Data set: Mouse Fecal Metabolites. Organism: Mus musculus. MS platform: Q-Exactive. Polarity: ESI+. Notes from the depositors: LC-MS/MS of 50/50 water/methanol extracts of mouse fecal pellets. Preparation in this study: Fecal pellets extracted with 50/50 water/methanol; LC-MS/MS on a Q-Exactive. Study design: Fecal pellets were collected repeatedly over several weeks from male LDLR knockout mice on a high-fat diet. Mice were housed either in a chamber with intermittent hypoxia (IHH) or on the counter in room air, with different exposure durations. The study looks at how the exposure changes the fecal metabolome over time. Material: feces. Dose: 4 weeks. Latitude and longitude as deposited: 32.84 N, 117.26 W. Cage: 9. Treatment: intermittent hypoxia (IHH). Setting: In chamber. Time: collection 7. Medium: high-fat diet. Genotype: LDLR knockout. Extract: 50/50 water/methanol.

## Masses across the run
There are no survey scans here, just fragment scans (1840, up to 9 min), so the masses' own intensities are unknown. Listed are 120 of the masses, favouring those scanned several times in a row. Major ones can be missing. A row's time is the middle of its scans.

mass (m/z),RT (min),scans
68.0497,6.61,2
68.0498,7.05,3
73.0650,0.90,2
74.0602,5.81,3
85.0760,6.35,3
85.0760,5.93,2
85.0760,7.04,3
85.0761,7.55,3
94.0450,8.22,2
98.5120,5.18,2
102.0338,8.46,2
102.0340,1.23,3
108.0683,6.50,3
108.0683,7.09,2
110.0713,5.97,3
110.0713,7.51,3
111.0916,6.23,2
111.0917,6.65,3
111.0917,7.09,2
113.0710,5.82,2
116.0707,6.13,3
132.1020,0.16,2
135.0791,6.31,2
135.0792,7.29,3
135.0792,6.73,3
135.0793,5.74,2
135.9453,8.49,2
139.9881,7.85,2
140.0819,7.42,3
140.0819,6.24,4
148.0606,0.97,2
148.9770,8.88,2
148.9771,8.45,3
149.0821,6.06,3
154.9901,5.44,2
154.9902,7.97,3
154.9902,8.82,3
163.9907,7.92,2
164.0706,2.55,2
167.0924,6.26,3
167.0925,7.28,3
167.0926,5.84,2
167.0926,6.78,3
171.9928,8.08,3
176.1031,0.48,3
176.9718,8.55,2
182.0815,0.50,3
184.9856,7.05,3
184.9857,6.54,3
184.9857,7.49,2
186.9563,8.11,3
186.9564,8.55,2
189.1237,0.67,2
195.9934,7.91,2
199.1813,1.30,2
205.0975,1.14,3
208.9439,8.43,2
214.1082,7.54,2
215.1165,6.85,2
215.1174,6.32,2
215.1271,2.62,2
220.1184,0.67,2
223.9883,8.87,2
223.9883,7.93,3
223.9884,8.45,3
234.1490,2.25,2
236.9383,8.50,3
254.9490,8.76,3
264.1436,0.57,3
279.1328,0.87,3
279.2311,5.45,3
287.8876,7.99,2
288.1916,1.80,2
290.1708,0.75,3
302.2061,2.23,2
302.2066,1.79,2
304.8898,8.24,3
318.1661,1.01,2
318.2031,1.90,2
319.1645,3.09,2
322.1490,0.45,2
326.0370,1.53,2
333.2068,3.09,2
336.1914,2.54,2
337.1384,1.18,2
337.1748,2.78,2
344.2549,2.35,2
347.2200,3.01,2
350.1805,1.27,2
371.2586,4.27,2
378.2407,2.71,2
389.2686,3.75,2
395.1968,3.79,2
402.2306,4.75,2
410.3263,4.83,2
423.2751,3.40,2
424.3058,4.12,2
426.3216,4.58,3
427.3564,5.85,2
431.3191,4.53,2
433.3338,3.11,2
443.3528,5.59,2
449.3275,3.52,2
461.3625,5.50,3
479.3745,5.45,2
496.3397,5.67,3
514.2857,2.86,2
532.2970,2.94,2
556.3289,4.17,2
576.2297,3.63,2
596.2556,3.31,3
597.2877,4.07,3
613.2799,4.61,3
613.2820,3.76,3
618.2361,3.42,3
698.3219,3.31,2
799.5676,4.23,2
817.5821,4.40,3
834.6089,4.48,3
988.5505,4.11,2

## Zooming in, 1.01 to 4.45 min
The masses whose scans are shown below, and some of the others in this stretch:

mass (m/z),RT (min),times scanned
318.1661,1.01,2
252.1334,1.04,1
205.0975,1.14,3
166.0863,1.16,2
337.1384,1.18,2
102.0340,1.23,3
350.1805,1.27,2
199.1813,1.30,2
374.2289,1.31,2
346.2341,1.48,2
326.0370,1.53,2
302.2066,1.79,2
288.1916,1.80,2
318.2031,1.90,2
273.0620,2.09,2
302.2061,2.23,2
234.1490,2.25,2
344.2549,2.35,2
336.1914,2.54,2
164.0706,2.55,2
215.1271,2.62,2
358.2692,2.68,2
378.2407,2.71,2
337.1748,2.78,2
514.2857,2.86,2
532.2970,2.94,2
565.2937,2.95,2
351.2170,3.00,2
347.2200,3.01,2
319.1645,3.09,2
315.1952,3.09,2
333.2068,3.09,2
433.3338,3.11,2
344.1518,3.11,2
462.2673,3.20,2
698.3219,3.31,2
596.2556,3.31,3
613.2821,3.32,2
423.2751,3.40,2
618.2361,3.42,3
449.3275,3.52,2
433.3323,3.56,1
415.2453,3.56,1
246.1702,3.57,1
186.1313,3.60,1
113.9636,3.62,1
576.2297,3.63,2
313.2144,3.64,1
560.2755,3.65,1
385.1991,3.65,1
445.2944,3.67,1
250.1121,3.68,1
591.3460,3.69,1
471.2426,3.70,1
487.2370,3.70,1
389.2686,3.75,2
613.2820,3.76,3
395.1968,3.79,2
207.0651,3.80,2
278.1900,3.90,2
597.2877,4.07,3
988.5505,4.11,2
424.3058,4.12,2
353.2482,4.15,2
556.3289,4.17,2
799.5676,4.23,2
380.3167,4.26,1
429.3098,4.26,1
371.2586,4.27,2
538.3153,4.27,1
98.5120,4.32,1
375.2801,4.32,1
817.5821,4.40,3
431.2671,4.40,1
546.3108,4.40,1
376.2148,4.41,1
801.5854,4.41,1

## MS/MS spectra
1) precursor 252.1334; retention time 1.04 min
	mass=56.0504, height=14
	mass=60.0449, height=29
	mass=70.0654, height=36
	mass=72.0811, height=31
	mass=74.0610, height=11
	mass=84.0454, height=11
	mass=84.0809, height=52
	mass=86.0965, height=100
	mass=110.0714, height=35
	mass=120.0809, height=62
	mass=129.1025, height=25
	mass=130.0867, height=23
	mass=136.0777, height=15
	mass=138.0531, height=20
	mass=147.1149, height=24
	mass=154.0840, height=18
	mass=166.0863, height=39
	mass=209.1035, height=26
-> Low-mass fragments fit 120.0809 C8H10N+, 86.0965 C5H12N+, 84.0809 C5H10N+, 84.0454 C4H6NO+, 74.0610 C3H8NO+, 72.0811 C4H10N+, 70.0654 C4H8N+, 60.0449 C2H6NO+, 56.0504 C3H6N+. Possible markers: 120.0809 (phenylalanine immonium), 86.0965 (leucine or isoleucine immonium), 84.0809 (lysine or pipecolate immonium). Ranked ion formulas (unconfirmed): C12H18N3O3+, score 0.35.

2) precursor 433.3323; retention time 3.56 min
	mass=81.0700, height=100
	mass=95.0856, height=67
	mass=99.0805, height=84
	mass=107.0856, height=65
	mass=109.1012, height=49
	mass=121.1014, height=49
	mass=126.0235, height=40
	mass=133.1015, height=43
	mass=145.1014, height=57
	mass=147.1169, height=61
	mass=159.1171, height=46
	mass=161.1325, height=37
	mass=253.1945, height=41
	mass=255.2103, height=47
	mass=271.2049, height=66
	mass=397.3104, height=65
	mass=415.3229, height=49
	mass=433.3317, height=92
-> Precursor loses H2O to 415.3229, 2 H2O to 397.3104. Low-mass fragments fit 161.1325 C12H17+, 159.1171 C12H15+, 147.1169 C11H15+, 145.1014 C11H13+, 133.1015 C10H13+, 121.1014 C9H13+, 109.1012 C8H13+, 107.0856 C8H11+, 95.0856 C7H11+, 81.0700 C6H9+.

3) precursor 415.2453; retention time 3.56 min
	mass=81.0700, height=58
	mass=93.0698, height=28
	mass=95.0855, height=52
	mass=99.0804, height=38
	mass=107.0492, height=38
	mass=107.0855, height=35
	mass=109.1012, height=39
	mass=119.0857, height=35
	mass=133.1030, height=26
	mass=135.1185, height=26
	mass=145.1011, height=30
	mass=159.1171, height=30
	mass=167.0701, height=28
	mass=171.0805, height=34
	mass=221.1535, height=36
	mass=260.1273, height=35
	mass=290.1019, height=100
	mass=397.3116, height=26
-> Low-mass fragments fit 159.1171 C12H15+, 145.1011 C11H13+, 119.0857 C9H11+, 109.1012 C8H13+, 107.0855 C8H11+, 95.0855 C7H11+, 93.0698 C7H9+, 81.0700 C6H9+.

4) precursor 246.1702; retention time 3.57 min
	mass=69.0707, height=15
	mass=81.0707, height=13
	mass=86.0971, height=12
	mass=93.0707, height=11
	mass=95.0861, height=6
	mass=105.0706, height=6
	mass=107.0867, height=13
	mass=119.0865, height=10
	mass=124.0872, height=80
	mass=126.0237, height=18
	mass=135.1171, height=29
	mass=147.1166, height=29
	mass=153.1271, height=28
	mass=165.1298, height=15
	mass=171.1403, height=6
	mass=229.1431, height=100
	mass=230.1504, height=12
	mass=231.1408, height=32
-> Tentatively the lipid FA 12:2;O2 (C12H20O4, [M+NH4]+).
Annotated peaks:
  229.1431 C12H21O4+ loss of NH3
  153.1271 C10H17O+ loss of C2H7NO3
  147.1166 C11H15+
  135.1171 C10H15+
  119.0865 C9H11+
  107.0867 C8H11+
  105.0706 C8H9+
  95.0861 C7H11+
  93.0707 C7H9+
  81.0707 C6H9+
  69.0707 C5H9+

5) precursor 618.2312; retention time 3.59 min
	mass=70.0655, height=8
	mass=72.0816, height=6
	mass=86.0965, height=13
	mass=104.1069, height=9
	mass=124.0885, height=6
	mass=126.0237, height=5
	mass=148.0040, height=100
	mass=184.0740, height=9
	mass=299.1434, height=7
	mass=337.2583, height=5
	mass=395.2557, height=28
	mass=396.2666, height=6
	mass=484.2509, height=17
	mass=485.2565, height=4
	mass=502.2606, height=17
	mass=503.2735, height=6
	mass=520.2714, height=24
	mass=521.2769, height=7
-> [M+Na]+ of C26H45NO10S2; a weak lead is 3-Sulfocholyltaurine, CC(CCC(=O)NCCS(=O)(=O)O)C1CCC2C3C(O)CC4CC(OS(=O)(=O)O)CCC4(C)C3CC(O)C12C or something close to it. Likely class: Steroids and steroid derivatives.
Annotated peaks:
  520.2714 C26H43NNaO6S+ loss of H2O4S
  104.1069 C5H14NO+
  86.0965 C5H12N+
  72.0816 C4H10N+
  70.0655 C4H8N+
Possible structures for C26H45NO10S2 [M+Na]+ (probability):
  3-Sulfocholyltaurine, CC(CCC(=O)NCCS(=O)(=O)O)C1CCC2C3C(O)CC4CC(OS(=O)(=O)O)CCC4(C)C3CC(O)C12C (13%)
  CC(CCC(=O)NCCS(=O)(=O)O)C1CCC2C3C(OS(=O)(=O)O)CC4CC(O)CCC4(C)C3CC(O)C12C (9%)
  CC(CCC(=O)NCCS(=O)(=O)O)C1CCC2C3C(OS(=O)(=O)O)C(O)C4CC(O)CCC4(C)C3CCC12C (7%)
  none of these (71%)

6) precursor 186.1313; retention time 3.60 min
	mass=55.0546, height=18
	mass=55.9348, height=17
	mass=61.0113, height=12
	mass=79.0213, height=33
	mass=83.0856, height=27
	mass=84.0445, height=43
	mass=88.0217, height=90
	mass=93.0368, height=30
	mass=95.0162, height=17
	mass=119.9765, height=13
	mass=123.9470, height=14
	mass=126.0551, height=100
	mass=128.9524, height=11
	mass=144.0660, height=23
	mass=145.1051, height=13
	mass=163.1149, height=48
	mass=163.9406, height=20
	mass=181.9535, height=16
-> Tentative composition C10H20NS+. Much of the strong signal is not assigned to this ion.

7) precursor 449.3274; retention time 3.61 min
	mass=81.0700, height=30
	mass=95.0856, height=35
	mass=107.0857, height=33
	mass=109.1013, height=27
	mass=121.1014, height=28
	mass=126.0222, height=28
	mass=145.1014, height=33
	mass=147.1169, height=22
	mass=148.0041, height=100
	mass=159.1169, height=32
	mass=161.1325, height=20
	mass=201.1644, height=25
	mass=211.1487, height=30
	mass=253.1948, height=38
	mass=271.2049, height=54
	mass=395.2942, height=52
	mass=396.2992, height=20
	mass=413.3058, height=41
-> Precursor loses 2 H2O to 413.3058, 3 H2O to 395.2942. Low-mass fragments fit 161.1325 C12H17+, 159.1169 C12H15+, 147.1169 C11H15+, 145.1014 C11H13+, 121.1014 C9H13+, 109.1013 C8H13+, 107.0857 C8H11+, 95.0856 C7H11+, 81.0700 C6H9+.

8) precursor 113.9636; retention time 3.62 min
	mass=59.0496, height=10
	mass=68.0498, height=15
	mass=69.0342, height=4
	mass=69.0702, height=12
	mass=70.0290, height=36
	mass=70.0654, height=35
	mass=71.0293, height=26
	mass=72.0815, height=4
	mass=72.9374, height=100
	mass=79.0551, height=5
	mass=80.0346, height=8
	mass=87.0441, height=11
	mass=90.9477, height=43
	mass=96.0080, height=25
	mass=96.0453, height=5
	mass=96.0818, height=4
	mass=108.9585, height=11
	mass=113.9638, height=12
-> Probably not a sample metabolite as such: iron adduct ion, FeC2H4NO+.

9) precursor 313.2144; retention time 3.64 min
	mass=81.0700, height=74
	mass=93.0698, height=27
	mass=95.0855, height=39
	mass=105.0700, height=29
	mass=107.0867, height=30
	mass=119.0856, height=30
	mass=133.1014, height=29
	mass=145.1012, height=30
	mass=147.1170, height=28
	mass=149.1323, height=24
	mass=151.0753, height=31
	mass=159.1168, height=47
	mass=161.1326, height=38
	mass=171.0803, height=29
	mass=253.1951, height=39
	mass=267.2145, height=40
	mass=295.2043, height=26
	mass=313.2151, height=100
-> Precursor loses H2O to 295.2043, C2H4O2 to 253.1951. Low-mass fragments fit 161.1326 C12H17+, 159.1168 C12H15+, 149.1323 C11H17+, 147.1170 C11H15+, 145.1012 C11H13+, 133.1014 C10H13+, 119.0856 C9H11+, 107.0867 C8H11+, 105.0700 C8H9+, 95.0855 C7H11+, 93.0698 C7H9+, 81.0700 C6H9+.

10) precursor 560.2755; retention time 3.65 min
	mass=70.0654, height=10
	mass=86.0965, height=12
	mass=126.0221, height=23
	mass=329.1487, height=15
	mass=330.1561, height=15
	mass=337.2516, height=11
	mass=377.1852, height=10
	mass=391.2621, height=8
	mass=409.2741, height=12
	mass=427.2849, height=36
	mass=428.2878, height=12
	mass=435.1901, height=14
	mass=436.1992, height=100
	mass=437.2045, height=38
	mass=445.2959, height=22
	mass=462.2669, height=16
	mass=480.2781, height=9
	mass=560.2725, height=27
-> Low-mass fragments fit 86.0965 C5H12N+, 70.0654 C4H8N+.

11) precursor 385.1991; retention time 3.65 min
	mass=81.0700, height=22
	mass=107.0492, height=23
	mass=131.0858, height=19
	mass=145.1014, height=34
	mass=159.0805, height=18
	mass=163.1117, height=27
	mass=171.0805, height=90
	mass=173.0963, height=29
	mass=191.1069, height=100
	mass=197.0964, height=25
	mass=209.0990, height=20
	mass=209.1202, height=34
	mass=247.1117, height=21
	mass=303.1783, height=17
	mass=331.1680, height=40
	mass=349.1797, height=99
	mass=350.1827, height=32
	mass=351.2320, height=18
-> Precursor loses 2 H2O to 349.1797, 3 H2O to 331.1680. Low-mass fragments fit 145.1014 C11H13+, 131.0858 C10H11+, 81.0700 C6H9+.

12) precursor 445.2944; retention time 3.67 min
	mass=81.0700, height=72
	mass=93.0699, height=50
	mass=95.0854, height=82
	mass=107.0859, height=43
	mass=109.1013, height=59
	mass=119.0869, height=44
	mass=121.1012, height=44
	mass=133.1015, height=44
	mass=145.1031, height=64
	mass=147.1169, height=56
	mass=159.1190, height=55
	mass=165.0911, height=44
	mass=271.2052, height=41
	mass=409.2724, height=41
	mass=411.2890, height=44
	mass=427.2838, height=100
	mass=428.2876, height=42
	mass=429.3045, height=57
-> Precursor loses H2O to 427.2838, 2 H2O to 409.2724. Low-mass fragments fit 147.1169 C11H15+, 133.1015 C10H13+, 121.1012 C9H13+, 119.0869 C9H11+, 109.1013 C8H13+, 107.0859 C8H11+, 95.0854 C7H11+, 93.0699 C7H9+, 81.0700 C6H9+.

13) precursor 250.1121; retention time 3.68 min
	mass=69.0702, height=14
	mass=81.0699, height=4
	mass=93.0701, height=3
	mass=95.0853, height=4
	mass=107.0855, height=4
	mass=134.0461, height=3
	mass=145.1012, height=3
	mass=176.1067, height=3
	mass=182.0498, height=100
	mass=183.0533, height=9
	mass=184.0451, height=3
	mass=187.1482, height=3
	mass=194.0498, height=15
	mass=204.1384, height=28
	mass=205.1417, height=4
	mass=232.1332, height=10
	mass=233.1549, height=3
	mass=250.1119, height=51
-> Tentatively N-(3-methylbut-2-enyl)-2-methylsulfanyl-7H-purin-6-amine, CSc1nc(NCC=C(C)C)c2[nH]cnc2n1 (C11H15N5S, [M+H]+). Likely class: Imidazopyrimidines.
Annotated peaks:
  250.1119 C11H16N5S+ precursor
  194.0498 C7H8N5S+ loss of C4H8
  182.0498 C6H8N5S+ loss of C5H8
  69.0702 C5H9+
Possible structures for C11H15N5S [M+H]+ (probability):
  N-(3-methylbut-2-enyl)-2-methylsulfanyl-7H-purin-6-amine, CSc1nc(NCC=C(C)C)c2[nH]cnc2n1 (68%)
  none of these (32%)

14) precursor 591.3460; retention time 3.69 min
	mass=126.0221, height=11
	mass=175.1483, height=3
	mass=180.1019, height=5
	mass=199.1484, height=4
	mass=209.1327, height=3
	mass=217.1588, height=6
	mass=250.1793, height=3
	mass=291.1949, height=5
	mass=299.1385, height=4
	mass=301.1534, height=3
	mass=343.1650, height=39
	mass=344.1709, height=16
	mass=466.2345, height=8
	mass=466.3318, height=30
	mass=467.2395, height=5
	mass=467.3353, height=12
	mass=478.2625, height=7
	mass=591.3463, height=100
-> Unassigned.

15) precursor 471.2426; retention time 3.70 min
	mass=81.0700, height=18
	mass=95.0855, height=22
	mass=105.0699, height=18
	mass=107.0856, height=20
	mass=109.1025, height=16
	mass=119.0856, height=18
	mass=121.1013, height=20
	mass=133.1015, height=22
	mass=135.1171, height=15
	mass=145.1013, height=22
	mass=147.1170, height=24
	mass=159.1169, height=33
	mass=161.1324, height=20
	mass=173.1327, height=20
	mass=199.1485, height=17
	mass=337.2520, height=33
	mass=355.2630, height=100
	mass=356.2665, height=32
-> Tentative composition C24H39O7S+. Likely class: Steroids and steroid derivatives.
Annotated peaks:
  199.1485 C15H19+
  173.1327 C13H17+
  161.1324 C12H17+
  159.1169 C12H15+
  147.1170 C11H15+
  145.1013 C11H13+
  135.1171 C10H15+
  133.1015 C10H13+
  121.1013 C9H13+
  119.0856 C9H11+
  109.1025 C8H13+
  107.0856 C8H11+
  105.0699 C8H9+
  95.0855 C7H11+
  81.0700 C6H9+

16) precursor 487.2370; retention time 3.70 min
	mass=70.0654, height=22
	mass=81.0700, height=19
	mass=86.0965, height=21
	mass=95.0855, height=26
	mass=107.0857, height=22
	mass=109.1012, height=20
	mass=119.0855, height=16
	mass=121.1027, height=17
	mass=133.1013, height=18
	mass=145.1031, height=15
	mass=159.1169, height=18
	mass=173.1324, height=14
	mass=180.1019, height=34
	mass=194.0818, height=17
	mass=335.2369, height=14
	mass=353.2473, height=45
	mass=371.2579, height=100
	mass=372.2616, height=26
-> Low-mass fragments fit 173.1324 C13H17+, 159.1169 C12H15+, 133.1013 C10H13+, 119.0855 C9H11+, 109.1012 C8H13+, 107.0857 C8H11+, 95.0855 C7H11+, 86.0965 C5H12N+, 81.0700 C6H9+, 70.0654 C4H8N+. Possible markers: 86.0965 (leucine or isoleucine immonium), 70.0654 (proline immonium).

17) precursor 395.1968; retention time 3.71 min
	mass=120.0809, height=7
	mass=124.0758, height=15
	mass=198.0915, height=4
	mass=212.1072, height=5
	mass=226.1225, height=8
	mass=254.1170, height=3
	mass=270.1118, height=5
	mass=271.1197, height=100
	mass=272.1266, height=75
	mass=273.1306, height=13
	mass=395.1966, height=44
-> Tentative composition C23H27N2O4+.
Annotated peaks:
  395.1966 C23H27N2O4+ precursor
  272.1266 C16H18NO3+
  270.1118 C16H16NO3+
  226.1225 C15H16NO+
  212.1072 C14H14NO+
  198.0915 C13H12NO+
  124.0758 C7H10NO+
  120.0809 C8H10N+

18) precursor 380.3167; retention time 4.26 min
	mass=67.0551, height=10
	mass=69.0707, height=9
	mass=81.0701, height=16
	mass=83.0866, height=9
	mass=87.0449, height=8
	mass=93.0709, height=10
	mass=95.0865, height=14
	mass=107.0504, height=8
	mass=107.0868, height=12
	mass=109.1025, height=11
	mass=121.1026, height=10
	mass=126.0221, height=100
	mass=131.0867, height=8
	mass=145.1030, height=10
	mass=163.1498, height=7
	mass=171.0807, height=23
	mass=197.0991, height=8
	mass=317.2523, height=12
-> Low-mass fragments fit 131.0867 C10H11+, 121.1026 C9H13+, 109.1025 C8H13+, 107.0868 C8H11+, 107.0504 C7H7O+, 95.0865 C7H11+, 93.0709 C7H9+, 87.0449 C4H7O2+, 83.0866 C6H11+, 81.0701 C6H9+, 69.0707 C5H9+, 67.0551 C5H7+.

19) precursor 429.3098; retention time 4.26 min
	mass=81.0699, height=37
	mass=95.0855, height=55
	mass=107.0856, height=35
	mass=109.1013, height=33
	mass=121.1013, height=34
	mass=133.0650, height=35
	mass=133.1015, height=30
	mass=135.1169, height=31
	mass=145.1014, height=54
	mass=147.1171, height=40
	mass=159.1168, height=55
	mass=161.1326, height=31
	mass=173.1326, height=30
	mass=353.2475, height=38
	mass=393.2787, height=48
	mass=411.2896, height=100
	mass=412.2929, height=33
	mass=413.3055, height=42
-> Tentative composition C21H41N4O5+. The call may need more than this one scan.
Annotated peaks:
  173.1326 C13H17+
  161.1326 C12H17+
  159.1168 C12H15+
  147.1171 C11H15+
  145.1014 C11H13+
  135.1169 C10H15+
  133.1015 C10H13+
  133.0650 C9H9O+
  121.1013 C9H13+
  109.1013 C8H13+
  107.0856 C8H11+
  95.0855 C7H11+
  81.0699 C6H9+

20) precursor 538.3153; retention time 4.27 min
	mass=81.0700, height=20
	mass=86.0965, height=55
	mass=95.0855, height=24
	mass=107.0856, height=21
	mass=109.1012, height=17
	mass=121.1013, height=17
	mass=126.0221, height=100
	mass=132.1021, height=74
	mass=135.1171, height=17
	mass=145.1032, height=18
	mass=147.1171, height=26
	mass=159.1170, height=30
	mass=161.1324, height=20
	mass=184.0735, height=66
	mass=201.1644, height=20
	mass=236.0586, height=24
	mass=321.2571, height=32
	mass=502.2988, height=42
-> Low-mass fragments fit 161.1324 C12H17+, 159.1170 C12H15+, 147.1171 C11H15+, 135.1171 C10H15+, 121.1013 C9H13+, 109.1012 C8H13+, 107.0856 C8H11+, 95.0855 C7H11+, 86.0965 C5H12N+, 81.0700 C6H9+.

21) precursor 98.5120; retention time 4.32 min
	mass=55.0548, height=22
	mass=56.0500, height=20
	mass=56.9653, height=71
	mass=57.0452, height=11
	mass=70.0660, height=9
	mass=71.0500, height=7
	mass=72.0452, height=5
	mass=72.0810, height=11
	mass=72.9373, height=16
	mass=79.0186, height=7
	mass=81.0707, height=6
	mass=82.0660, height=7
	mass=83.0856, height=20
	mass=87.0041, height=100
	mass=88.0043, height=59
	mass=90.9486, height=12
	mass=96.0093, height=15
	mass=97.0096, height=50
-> Unknown.

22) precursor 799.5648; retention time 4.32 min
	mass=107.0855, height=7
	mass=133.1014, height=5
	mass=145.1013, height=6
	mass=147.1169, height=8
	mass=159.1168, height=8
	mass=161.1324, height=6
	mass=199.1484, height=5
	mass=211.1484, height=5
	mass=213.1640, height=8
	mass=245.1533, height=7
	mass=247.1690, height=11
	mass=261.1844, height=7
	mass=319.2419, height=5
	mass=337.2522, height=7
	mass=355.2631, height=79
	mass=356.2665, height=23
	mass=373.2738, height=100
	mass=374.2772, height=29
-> Tentative composition C48H79O9+. Another ion of the same compound would help confirm this.
Annotated peaks:
  373.2738 C24H37O3+
  355.2631 C24H35O2+
  337.2522 C24H33O+
  319.2419 C24H31+
  261.1844 C17H25O2+
  247.1690 C16H23O2+
  245.1533 C16H21O2+
  213.1640 C16H21+
  211.1484 C16H19+
  199.1484 C15H19+
  161.1324 C12H17+
  159.1168 C12H15+
  147.1169 C11H15+
  145.1013 C11H13+
  133.1014 C10H13+
  107.0855 C8H11+

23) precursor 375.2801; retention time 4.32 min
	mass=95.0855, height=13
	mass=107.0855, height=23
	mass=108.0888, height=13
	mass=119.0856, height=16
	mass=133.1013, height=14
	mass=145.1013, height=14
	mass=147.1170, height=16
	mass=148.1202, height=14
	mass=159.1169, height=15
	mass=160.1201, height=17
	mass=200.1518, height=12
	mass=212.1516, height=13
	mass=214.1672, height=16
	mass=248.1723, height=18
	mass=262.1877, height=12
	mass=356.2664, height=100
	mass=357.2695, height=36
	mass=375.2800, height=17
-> Low-mass fragments fit 159.1169 C12H15+, 147.1170 C11H15+, 145.1013 C11H13+, 133.1013 C10H13+, 119.0856 C9H11+, 107.0855 C8H11+, 95.0855 C7H11+.

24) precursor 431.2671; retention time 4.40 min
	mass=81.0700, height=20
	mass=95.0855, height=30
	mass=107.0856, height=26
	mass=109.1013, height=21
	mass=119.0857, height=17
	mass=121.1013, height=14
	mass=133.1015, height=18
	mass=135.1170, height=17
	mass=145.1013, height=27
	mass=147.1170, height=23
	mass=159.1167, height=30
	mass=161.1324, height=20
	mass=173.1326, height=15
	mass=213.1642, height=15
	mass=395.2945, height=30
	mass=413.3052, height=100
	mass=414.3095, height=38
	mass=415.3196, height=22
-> Low-mass fragments fit 173.1326 C13H17+, 161.1324 C12H17+, 159.1167 C12H15+, 147.1170 C11H15+, 145.1013 C11H13+, 135.1170 C10H15+, 133.1015 C10H13+, 121.1013 C9H13+, 119.0857 C9H11+, 109.1013 C8H13+, 107.0856 C8H11+, 95.0855 C7H11+, 81.0700 C6H9+.

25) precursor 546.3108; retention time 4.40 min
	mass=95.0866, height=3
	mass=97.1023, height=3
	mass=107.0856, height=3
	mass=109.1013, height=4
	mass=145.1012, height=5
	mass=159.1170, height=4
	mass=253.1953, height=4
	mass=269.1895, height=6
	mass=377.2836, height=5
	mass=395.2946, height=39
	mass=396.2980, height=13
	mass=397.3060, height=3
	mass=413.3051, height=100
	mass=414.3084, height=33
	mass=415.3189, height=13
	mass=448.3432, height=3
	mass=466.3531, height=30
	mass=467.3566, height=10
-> Tentative composition C27H48NO8S+. A better scan would help confirm this.

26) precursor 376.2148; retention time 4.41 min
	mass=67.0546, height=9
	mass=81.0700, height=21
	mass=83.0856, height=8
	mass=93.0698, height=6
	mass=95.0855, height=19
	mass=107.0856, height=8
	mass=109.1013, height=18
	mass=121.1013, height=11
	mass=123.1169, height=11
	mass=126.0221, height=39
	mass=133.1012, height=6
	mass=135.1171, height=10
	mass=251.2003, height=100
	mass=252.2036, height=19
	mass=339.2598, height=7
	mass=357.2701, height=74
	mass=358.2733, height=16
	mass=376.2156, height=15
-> Low-mass fragments fit 135.1171 C10H15+, 133.1012 C10H13+, 123.1169 C9H15+, 121.1013 C9H13+, 109.1013 C8H13+, 107.0856 C8H11+, 95.0855 C7H11+, 93.0698 C7H9+, 83.0856 C6H11+, 81.0700 C6H9+, 67.0546 C5H7+.

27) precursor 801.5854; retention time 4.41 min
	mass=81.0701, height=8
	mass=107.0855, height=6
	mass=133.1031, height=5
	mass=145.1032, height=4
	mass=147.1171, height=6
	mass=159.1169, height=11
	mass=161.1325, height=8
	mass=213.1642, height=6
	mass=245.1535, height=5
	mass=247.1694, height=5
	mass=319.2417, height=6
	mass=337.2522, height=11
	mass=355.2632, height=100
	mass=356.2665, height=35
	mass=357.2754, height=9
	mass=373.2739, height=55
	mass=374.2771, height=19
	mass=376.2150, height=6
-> Low-mass fragments fit 161.1325 C12H17+, 159.1169 C12H15+, 147.1171 C11H15+, 107.0855 C8H11+, 81.0701 C6H9+.

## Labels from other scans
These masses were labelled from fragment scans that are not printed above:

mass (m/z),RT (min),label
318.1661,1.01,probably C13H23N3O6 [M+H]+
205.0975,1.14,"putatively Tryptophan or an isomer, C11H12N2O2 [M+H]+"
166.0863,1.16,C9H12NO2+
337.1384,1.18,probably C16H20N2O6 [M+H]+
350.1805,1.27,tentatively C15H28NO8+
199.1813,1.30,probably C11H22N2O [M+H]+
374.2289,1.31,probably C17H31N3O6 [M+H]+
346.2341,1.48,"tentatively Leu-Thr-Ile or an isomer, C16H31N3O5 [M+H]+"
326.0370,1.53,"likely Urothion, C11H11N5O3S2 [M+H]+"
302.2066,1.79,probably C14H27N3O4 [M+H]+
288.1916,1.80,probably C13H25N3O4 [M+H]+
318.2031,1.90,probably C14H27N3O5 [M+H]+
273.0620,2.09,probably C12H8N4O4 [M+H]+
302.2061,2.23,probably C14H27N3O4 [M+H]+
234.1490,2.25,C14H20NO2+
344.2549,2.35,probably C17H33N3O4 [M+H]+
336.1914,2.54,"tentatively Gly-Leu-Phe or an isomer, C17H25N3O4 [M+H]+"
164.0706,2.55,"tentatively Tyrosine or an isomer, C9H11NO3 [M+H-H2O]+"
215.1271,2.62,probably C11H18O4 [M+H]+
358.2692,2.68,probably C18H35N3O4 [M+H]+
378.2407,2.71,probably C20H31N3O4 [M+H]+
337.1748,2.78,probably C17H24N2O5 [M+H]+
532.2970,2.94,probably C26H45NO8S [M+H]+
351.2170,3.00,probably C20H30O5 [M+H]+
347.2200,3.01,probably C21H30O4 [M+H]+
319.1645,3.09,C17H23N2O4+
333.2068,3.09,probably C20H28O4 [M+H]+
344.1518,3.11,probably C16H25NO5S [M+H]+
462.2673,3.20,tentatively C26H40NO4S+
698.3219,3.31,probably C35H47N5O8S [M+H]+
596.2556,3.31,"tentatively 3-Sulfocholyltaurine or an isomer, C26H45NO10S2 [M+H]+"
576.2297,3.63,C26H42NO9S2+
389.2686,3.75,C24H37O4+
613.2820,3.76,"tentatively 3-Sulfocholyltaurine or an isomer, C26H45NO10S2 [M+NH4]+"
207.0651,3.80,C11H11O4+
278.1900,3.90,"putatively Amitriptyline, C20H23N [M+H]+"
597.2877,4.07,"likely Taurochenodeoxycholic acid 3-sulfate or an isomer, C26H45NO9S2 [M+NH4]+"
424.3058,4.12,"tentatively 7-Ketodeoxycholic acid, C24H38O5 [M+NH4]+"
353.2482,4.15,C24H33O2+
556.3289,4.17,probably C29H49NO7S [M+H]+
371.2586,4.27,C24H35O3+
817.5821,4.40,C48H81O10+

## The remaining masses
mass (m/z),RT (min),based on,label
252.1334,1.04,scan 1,unknown
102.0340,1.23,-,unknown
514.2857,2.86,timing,probably [M+H-H2O]+ of the molecule that gives 532.2970 (C26H45NO8S)
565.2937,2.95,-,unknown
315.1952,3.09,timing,probably [M+H-H2O]+ of the molecule that gives 333.2068 (C20H28O4)
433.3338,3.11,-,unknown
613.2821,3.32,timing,probably [M+NH4]+ of the molecule that gives 596.2556 (tentatively 3-Sulfocholyltaurine or an isomer)
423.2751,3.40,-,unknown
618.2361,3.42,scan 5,"tentatively 3-Sulfocholyltaurine or an isomer, C26H45NO10S2 [M+Na]+"
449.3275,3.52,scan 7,unknown
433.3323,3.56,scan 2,unknown
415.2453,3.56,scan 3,unknown
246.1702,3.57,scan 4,"tentatively FA 12:2;O2, C12H20O4 [M+NH4]+"
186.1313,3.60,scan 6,tentatively C10H20NS+ (the spectrum may be mixed)
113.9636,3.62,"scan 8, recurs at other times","probably an iron adduct ion (perhaps background, or a peak's tail)"
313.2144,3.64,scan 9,unknown
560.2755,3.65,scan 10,unknown
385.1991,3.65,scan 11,unknown
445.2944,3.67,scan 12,unknown
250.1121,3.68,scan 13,"tentatively N-(3-methylbut-2-enyl)-2-methylsulfanyl-7H-purin-6-amine, C11H15N5S [M+H]+"
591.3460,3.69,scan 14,unknown
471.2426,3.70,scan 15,tentatively C24H39O7S+
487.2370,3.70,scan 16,unknown
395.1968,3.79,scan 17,tentatively C23H27N2O4+
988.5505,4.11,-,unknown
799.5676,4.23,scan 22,tentatively C48H79O9+
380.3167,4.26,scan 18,unknown
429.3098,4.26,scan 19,tentatively C21H41N4O5+
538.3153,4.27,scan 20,unknown
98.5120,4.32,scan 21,unknown
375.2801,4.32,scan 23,unknown
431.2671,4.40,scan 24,unknown
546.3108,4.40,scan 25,tentatively C27H48NO8S+
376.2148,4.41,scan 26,unknown
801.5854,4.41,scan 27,unknown

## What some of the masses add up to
- At 2.94 min, 2 masses probably come from one molecule, C26H45NO8S: 532.2970 [M+H]+ and 514.2857 [M+H-H2O]+.
- At 3.09 min, 2 masses probably come from one molecule, C20H28O4: 333.2068 [M+H]+ and 315.1952 [M+H-H2O]+.
- At 3.31 min, 2 masses probably come from one molecule, tentatively 3-Sulfocholyltaurine or an isomer (C26H45NO10S2): 596.2556 [M+H]+ and 613.2821 [M+NH4]+.